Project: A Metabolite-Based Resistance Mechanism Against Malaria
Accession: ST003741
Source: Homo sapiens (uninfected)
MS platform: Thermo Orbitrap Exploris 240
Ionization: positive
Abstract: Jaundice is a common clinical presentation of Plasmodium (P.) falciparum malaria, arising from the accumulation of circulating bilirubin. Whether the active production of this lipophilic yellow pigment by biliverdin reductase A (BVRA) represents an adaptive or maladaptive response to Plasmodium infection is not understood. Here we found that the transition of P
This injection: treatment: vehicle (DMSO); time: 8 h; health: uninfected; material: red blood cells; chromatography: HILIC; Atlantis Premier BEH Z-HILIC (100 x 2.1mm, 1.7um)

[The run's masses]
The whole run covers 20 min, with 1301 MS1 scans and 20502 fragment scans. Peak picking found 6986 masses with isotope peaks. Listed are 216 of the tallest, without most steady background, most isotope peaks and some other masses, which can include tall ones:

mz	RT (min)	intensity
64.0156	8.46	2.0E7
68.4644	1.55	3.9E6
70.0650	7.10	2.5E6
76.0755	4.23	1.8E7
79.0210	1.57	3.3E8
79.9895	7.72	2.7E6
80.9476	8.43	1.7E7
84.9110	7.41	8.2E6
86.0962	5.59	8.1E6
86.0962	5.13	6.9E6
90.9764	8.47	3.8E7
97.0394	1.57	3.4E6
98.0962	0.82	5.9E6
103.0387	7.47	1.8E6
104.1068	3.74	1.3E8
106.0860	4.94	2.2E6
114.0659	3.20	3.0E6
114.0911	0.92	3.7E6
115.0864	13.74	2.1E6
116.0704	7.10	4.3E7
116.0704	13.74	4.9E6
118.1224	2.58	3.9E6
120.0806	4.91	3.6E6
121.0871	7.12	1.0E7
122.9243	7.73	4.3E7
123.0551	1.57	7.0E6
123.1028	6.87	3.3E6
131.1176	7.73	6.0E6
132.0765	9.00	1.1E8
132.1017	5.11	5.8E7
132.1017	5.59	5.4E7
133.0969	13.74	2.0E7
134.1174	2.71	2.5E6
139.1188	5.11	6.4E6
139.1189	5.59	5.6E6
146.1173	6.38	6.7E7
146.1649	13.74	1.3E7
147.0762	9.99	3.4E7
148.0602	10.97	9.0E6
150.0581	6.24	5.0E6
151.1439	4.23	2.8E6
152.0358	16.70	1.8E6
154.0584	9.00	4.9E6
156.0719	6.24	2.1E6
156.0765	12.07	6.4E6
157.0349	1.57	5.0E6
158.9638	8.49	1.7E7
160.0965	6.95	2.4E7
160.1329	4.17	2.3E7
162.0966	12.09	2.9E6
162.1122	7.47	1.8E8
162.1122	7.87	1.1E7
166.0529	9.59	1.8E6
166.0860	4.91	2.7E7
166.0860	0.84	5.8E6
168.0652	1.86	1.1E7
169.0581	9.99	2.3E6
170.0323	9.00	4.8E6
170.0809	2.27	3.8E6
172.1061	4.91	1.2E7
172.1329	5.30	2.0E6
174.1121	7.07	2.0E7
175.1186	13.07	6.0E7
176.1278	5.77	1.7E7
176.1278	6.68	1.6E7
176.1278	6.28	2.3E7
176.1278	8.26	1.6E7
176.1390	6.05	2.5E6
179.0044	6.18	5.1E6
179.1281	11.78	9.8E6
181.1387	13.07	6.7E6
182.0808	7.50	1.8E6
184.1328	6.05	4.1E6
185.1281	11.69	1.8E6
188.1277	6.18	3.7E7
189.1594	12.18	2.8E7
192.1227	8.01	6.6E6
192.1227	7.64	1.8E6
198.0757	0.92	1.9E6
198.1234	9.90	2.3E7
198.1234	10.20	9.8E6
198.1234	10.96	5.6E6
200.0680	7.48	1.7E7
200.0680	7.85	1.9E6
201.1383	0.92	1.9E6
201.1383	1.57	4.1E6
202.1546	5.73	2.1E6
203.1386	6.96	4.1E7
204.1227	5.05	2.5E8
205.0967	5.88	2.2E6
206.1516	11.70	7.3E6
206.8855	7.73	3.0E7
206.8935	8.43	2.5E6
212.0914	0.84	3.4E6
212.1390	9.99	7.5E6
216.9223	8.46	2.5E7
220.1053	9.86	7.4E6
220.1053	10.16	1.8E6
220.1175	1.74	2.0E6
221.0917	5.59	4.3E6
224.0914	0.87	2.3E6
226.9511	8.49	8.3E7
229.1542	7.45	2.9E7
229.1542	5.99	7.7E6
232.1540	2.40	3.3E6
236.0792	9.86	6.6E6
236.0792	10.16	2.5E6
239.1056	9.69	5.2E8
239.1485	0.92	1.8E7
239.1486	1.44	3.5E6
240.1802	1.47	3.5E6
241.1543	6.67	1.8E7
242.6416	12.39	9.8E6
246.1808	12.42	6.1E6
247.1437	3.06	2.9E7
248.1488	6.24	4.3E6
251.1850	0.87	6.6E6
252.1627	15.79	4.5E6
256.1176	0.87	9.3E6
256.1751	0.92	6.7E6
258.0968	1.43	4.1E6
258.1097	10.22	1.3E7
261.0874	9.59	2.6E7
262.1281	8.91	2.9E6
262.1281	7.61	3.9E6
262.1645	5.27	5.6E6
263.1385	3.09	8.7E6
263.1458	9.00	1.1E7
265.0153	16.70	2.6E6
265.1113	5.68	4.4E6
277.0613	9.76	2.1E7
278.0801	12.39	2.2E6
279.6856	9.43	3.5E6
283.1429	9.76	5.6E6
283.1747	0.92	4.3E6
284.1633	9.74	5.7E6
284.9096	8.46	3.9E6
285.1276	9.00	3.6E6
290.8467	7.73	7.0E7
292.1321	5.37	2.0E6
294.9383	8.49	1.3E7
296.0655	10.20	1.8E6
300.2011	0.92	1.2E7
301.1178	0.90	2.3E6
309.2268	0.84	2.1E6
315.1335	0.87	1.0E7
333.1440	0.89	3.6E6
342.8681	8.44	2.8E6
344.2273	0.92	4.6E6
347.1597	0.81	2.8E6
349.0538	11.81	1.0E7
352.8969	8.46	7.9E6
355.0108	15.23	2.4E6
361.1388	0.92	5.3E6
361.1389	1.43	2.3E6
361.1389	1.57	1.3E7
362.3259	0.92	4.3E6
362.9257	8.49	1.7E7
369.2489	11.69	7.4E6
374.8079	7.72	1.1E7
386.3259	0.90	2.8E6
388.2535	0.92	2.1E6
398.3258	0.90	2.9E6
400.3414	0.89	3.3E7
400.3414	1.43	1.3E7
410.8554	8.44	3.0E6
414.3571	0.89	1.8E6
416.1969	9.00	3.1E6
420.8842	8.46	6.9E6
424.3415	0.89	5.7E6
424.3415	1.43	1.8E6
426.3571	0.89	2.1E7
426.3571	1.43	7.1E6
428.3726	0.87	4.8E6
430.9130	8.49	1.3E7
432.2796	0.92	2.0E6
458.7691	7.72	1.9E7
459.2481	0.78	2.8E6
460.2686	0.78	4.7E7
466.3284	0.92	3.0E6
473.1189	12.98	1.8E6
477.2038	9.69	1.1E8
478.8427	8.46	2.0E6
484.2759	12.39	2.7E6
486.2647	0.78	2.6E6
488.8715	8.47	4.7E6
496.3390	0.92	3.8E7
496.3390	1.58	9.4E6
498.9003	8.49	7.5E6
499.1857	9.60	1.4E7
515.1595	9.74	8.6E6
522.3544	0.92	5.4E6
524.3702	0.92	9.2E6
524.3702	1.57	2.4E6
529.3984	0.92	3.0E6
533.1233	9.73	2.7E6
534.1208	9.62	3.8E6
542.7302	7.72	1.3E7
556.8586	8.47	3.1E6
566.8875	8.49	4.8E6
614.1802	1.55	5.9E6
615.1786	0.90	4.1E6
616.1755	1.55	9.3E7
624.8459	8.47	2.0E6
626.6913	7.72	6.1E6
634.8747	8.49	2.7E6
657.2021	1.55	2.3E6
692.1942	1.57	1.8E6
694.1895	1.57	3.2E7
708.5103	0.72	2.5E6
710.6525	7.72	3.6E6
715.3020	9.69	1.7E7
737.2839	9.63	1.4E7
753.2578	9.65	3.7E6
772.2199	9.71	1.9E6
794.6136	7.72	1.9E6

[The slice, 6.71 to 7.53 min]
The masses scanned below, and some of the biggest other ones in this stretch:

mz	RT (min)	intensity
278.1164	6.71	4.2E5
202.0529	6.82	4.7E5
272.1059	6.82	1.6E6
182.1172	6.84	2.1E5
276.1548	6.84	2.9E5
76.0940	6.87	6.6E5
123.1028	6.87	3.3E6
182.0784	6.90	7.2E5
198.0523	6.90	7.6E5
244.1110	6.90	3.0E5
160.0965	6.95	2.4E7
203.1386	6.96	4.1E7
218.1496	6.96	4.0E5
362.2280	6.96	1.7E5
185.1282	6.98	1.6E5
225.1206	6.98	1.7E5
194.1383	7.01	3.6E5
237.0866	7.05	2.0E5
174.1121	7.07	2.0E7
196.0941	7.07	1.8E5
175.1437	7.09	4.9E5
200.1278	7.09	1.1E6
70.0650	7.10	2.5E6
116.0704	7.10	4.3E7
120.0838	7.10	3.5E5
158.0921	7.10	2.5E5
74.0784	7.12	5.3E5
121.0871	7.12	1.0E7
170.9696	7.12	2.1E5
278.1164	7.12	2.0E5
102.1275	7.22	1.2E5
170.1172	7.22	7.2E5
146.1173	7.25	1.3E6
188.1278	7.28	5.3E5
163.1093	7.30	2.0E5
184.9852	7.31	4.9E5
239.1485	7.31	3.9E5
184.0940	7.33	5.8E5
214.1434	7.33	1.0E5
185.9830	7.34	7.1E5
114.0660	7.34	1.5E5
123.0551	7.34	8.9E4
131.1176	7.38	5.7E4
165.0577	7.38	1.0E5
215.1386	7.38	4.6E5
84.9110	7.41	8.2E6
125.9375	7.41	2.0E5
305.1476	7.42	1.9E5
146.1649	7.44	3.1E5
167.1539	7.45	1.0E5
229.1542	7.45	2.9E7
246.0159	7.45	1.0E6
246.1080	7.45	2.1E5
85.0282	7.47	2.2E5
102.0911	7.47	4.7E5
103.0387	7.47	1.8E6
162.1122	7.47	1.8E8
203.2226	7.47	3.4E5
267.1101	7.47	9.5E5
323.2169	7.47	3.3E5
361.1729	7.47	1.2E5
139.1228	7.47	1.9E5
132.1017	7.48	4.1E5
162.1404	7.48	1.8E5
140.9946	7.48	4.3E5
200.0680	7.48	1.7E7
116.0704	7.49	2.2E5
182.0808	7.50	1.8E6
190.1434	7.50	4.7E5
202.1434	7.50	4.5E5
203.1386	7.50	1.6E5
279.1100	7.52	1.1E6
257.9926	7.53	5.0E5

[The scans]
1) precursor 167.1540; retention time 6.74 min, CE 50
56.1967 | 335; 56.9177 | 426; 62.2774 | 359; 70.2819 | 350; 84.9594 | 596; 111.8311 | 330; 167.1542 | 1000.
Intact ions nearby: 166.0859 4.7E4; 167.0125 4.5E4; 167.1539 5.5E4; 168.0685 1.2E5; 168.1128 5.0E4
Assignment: Tentative composition C10H19N2+. Another ion of the same compound would help confirm this. Much of the strong signal is not assigned to this ion. The spectrum may be mixed.

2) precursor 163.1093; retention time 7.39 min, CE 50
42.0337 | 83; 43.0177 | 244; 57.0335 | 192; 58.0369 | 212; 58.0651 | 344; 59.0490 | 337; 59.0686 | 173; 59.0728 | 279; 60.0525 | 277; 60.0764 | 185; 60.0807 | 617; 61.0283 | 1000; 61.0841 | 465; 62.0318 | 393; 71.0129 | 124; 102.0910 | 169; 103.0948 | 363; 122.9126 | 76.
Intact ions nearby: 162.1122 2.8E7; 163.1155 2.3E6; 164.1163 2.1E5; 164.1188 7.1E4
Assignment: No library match. No confident formula. The spectrum may be mixed.

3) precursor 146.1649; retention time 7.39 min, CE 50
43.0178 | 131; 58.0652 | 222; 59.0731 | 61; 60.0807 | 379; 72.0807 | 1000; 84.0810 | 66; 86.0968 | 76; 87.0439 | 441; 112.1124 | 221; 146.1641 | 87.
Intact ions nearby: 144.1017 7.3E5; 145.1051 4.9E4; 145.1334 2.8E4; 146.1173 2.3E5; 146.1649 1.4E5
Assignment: [M+H]+ of C7H19N3, probably spermidine, NCCCCNCCCN. Class: Organonitrogen compounds. The spectrum may be mixed.
Ranked candidates for C7H19N3 [M+H]+:
spermidine, NCCCCNCCCN 73%
something else 27%

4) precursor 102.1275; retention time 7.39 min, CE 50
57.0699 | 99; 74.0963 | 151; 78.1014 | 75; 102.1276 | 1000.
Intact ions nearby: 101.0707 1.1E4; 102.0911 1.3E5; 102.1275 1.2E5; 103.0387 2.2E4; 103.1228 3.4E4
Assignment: Peaks explained: 74.0963 C4H12N+, 57.0699 C4H9+. Tentatively Triethylamine, CCN(CC)CC (C6H15N, [M+H]+). Class: Organonitrogen compounds. The spectrum may be mixed.
Ranked candidates for C6H15N [M+H]+:
Triethylamine, CCN(CC)CC 51%
hexylamine, CCCCCCN 8%
something else 41%

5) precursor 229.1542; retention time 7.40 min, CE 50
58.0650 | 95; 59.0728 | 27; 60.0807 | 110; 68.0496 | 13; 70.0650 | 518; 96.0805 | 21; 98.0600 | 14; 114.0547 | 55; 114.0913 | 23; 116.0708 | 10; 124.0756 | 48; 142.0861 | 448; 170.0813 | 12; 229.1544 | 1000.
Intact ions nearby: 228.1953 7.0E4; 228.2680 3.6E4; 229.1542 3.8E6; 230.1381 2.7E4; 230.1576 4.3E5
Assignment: [M]+ of C11H21N2O3, probably Tmap, CC(C(=O)N1CCCC1C(=O)[O-])[N+](C)(C)C. Class: Carboxylic acids and derivatives.
Ranked candidates for C11H20N2O3 [M]+:
Tmap, CC(C(=O)N1CCCC1C(=O)[O-])[N+](C)(C)C 70%
something else 30%

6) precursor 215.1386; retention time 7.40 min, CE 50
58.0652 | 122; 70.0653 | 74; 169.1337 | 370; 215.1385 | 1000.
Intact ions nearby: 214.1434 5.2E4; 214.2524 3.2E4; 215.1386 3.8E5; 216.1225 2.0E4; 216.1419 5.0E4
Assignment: Composition C10H19N2O3+; not identified further.

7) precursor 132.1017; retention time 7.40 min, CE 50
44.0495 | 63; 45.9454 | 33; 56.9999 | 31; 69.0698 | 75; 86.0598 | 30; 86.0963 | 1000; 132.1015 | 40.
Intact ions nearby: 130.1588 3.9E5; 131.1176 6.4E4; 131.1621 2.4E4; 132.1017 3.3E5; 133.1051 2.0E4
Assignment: Peaks explained: 86.0963 C5H12N+, 69.0698 C5H9+. [M+H]+ of C6H13NO2; probably Leucine, CC(C)CC(N)C(=O)O or a near isomer. Class: Carboxylic acids and derivatives.

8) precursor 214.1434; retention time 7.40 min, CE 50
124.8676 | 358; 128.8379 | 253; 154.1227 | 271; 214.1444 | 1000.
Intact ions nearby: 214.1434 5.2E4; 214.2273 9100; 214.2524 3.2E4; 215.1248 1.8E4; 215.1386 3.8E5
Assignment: Tentative composition C11H20NO3+.

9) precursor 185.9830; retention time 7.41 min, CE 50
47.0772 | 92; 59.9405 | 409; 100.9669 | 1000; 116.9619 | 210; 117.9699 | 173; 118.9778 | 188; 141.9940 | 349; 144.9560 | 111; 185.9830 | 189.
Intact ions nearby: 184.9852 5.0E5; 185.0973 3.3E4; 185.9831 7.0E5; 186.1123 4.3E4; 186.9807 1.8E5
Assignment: Likely inorganic or metal-containing ion.

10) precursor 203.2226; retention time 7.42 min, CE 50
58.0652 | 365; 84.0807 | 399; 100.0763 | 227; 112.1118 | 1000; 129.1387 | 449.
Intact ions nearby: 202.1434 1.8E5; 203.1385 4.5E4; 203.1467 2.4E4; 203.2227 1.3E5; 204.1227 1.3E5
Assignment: [M+H]+ of C10H26N4: Spermine, NCCCNCCCCNCCCN. Much of the strong signal is not assigned to this ion.

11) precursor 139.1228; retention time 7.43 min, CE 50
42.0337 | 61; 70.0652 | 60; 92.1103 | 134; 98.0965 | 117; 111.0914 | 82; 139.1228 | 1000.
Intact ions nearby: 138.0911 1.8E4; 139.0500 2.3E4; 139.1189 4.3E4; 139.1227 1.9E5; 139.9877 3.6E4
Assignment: Composition C8H15N2+; not identified further.

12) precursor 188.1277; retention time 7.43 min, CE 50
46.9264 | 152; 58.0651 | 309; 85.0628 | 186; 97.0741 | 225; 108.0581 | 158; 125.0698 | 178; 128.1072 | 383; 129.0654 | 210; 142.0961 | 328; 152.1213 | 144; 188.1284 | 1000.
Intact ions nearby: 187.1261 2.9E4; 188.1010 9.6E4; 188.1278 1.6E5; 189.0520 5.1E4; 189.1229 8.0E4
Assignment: Composition C9H18NO3+; not identified further.

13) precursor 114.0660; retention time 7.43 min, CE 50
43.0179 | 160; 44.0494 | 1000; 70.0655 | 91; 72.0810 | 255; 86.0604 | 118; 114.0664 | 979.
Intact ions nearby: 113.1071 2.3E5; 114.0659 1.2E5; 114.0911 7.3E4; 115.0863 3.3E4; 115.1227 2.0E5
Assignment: [M+H]+ of C4H7N3O, probably Creatinine, CN1CC(=O)NC1=N.
Ranked candidates for C4H7N3O [M+H]+:
Creatinine, CN1CC(=O)NC1=N 87%
something else 13%

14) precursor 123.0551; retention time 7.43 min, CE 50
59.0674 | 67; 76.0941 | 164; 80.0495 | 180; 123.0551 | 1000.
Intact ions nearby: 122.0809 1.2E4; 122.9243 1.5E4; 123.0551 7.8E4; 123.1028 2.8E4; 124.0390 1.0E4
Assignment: C6H7N2O+; most likely C6H6N2O as [M+H]+. No structure assigned.

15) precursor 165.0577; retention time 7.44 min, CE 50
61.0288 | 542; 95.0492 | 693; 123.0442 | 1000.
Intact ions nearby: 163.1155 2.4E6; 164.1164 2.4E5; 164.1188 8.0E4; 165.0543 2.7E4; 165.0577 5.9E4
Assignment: Tentative composition C6H13O3S+. This scan alone may not settle the call.

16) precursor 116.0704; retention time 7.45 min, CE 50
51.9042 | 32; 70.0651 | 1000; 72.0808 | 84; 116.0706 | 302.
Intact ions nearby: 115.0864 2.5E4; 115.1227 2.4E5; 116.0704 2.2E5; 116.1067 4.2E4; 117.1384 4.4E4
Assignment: C5H10NO2+; most likely C5H9NO2 as [M+H]+. No structure assigned.
Ranked candidates for C5H9NO2 [M+H]+:
Proline, O=C(O)C1CCCN1 37%
something else 63%

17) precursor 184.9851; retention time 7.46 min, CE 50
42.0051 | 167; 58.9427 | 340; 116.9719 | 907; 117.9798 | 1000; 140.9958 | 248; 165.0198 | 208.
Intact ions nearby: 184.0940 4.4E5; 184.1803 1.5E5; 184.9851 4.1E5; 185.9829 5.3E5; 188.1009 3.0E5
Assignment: Likely inorganic or metal-containing ion.

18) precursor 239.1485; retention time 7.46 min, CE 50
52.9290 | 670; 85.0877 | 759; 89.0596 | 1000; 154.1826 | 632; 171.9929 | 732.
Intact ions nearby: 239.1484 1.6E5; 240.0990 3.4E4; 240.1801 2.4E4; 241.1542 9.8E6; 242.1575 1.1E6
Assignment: Tentative composition C10H23O6+. Much of the strong signal is not assigned to this ion.

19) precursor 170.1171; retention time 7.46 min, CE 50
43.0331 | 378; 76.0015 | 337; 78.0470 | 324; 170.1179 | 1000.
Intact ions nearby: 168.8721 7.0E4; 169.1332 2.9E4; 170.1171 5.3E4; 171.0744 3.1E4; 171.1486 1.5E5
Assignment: Tentative composition C9H16NO2+. This scan alone may not settle the call.

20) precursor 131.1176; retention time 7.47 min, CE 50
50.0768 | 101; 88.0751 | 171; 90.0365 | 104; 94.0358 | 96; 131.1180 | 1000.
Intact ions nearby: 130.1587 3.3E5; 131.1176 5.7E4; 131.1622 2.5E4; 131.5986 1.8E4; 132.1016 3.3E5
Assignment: C6H15N2O+; most likely C6H14N2O as [M+H]+. No structure assigned.

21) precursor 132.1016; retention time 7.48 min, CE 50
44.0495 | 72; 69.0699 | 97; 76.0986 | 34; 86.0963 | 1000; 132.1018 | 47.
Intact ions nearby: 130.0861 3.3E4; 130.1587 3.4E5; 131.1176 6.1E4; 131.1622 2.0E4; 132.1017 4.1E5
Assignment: [M+H]+ of C6H13NO2; probably Leucine, CC(C)CC(N)C(=O)O or a near isomer. Class: Carboxylic acids and derivatives.

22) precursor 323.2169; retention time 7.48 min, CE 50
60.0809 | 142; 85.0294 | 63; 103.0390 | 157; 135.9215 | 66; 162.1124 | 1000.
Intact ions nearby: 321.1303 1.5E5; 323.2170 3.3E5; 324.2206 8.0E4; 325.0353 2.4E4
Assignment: Peaks explained: 162.1124 C7H16NO3+, 103.0390 C4H7O3+, 60.0809 C3H10N+. Composition C14H31N2O6+; not identified further.

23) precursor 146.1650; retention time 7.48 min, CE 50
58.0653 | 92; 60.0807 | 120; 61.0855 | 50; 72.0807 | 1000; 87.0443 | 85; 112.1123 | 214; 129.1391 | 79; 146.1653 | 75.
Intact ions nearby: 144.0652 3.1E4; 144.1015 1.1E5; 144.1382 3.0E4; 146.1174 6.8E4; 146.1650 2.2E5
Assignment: [M+H]+ of C7H19N3, probably spermidine, NCCCCNCCCN.
Ranked candidates for C7H19N3 [M+H]+:
spermidine, NCCCCNCCCN 89%
something else 11%

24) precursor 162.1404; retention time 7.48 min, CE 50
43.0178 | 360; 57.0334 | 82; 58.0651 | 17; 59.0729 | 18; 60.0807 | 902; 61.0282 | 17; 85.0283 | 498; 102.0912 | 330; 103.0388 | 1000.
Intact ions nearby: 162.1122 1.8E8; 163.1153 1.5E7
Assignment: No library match. No confident formula. The spectrum may be mixed.

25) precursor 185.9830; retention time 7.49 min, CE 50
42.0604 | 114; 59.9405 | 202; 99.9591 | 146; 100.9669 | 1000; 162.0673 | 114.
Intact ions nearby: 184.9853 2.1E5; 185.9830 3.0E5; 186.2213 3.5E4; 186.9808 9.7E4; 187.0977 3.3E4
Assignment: Likely inorganic or metal-containing ion.

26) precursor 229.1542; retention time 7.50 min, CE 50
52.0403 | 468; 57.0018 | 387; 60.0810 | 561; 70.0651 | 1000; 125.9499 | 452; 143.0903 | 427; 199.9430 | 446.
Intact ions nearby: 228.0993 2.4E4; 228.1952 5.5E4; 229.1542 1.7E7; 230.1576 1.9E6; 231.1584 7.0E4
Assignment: Tentative composition C11H21N2O3+.

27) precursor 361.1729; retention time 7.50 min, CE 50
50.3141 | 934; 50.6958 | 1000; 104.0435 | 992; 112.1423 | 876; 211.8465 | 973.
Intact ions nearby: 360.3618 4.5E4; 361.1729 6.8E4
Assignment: Composition C14H30KN2O6+; not identified further. Another ion of the same compound would help confirm this. Much of the strong signal is not assigned to this ion.

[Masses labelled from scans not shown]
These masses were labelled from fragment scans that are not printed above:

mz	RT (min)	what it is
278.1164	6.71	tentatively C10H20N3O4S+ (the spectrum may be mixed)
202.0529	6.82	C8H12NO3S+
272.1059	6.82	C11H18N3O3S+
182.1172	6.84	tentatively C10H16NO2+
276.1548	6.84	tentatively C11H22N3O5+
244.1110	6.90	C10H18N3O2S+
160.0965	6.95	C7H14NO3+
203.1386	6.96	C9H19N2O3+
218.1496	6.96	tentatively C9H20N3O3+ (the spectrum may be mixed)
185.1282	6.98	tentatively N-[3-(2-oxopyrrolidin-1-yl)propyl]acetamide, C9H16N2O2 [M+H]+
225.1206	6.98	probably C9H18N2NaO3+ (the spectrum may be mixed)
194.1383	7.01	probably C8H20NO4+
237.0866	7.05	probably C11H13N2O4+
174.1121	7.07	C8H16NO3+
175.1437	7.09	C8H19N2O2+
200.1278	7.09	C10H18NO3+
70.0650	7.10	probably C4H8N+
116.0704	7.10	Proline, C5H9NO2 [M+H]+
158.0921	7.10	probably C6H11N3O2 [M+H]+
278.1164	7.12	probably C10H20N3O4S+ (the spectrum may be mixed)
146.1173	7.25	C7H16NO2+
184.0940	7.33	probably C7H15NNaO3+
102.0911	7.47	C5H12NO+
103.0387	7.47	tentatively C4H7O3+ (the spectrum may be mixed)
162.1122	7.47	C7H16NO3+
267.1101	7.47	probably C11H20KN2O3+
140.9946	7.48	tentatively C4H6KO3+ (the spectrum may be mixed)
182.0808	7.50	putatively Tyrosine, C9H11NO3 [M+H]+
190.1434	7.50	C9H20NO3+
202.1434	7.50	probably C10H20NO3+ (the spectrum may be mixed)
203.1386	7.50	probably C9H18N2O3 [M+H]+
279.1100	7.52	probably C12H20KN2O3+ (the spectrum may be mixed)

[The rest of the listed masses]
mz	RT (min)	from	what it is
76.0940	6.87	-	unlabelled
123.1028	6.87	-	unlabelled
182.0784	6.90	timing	probably [M+Na]+ of the molecule that gives 160.0965 (C7H13NO3)
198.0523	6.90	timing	probably [M+K]+ of the molecule that gives 160.0965 (C7H13NO3)
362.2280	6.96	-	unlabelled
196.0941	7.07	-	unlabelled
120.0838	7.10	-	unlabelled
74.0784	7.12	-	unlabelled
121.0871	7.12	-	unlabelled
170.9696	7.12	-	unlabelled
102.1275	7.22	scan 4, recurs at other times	tentatively Triethylamine, C6H15N [M+H]+ (the spectrum may be mixed), usually a lab contaminant (perhaps background, or a peak's tail)
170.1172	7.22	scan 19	tentatively C9H16NO2+
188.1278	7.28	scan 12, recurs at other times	probably C9H18NO3+ (perhaps background, or a peak's tail)
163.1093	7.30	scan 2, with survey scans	probably an isotope peak of 162.1122
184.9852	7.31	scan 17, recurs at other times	probably an inorganic or metal-containing ion (perhaps background, or a peak's tail)
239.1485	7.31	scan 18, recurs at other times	tentatively C10H23O6+ (the spectrum may be mixed) (perhaps background, or a peak's tail)
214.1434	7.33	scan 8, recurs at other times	tentatively C11H20NO3+ (perhaps background, or a peak's tail)
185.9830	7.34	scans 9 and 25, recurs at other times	probably an inorganic or metal-containing ion (perhaps background, or a peak's tail)
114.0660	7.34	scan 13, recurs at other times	likely Creatinine, C4H7N3O [M+H]+ (perhaps background, or a peak's tail)
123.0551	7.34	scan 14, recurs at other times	probably C6H6N2O [M+H]+ (perhaps background, or a peak's tail)
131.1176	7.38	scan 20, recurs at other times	probably C6H14N2O [M+H]+ (perhaps background, or a peak's tail)
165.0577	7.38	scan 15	tentatively C6H13O3S+
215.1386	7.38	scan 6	C10H19N2O3+
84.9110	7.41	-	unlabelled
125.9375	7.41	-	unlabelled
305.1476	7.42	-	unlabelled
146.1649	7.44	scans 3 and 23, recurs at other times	likely spermidine, C7H19N3 [M+H]+ (the spectrum may be mixed) (perhaps background, or a peak's tail)
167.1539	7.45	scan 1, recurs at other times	tentatively C10H19N2+ (the spectrum may be mixed) (perhaps background, or a peak's tail)
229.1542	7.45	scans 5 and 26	likely Tmap, C11H21N2O3 [M]+
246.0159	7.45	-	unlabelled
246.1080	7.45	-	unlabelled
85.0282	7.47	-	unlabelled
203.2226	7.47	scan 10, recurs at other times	likely Spermine, C10H26N4 [M+H]+ (the spectrum may be mixed) (perhaps background, or a peak's tail)
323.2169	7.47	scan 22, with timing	probably [2M+H]+ of the molecule that gives 162.1122 (C7H15NO3)
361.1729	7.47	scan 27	probably C14H30KN2O6+ (the spectrum may be mixed)
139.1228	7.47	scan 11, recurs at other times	C8H15N2+ (perhaps background, or a peak's tail)
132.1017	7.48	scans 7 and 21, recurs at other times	likely Leucine or an isomer, C6H13NO2 [M+H]+ (perhaps background, or a peak's tail)
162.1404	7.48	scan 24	unlabelled
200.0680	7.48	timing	probably [M+K]+ of the molecule that gives 162.1122 (C7H15NO3)
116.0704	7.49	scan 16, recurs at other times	probably C5H9NO2 [M+H]+ (perhaps background, or a peak's tail)
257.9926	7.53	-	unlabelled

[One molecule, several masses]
- At 6.95 min, 3 masses probably come from one molecule, C7H13NO3: 160.0965 [M+H]+, 182.0784 [M+Na]+ and 198.0523 [M+K]+.
- At 7.47 min, 3 masses probably come from one molecule, C7H15NO3: 162.1122 [M+H]+, 200.0680 [M+K]+ and 323.2169 [2M+H]+.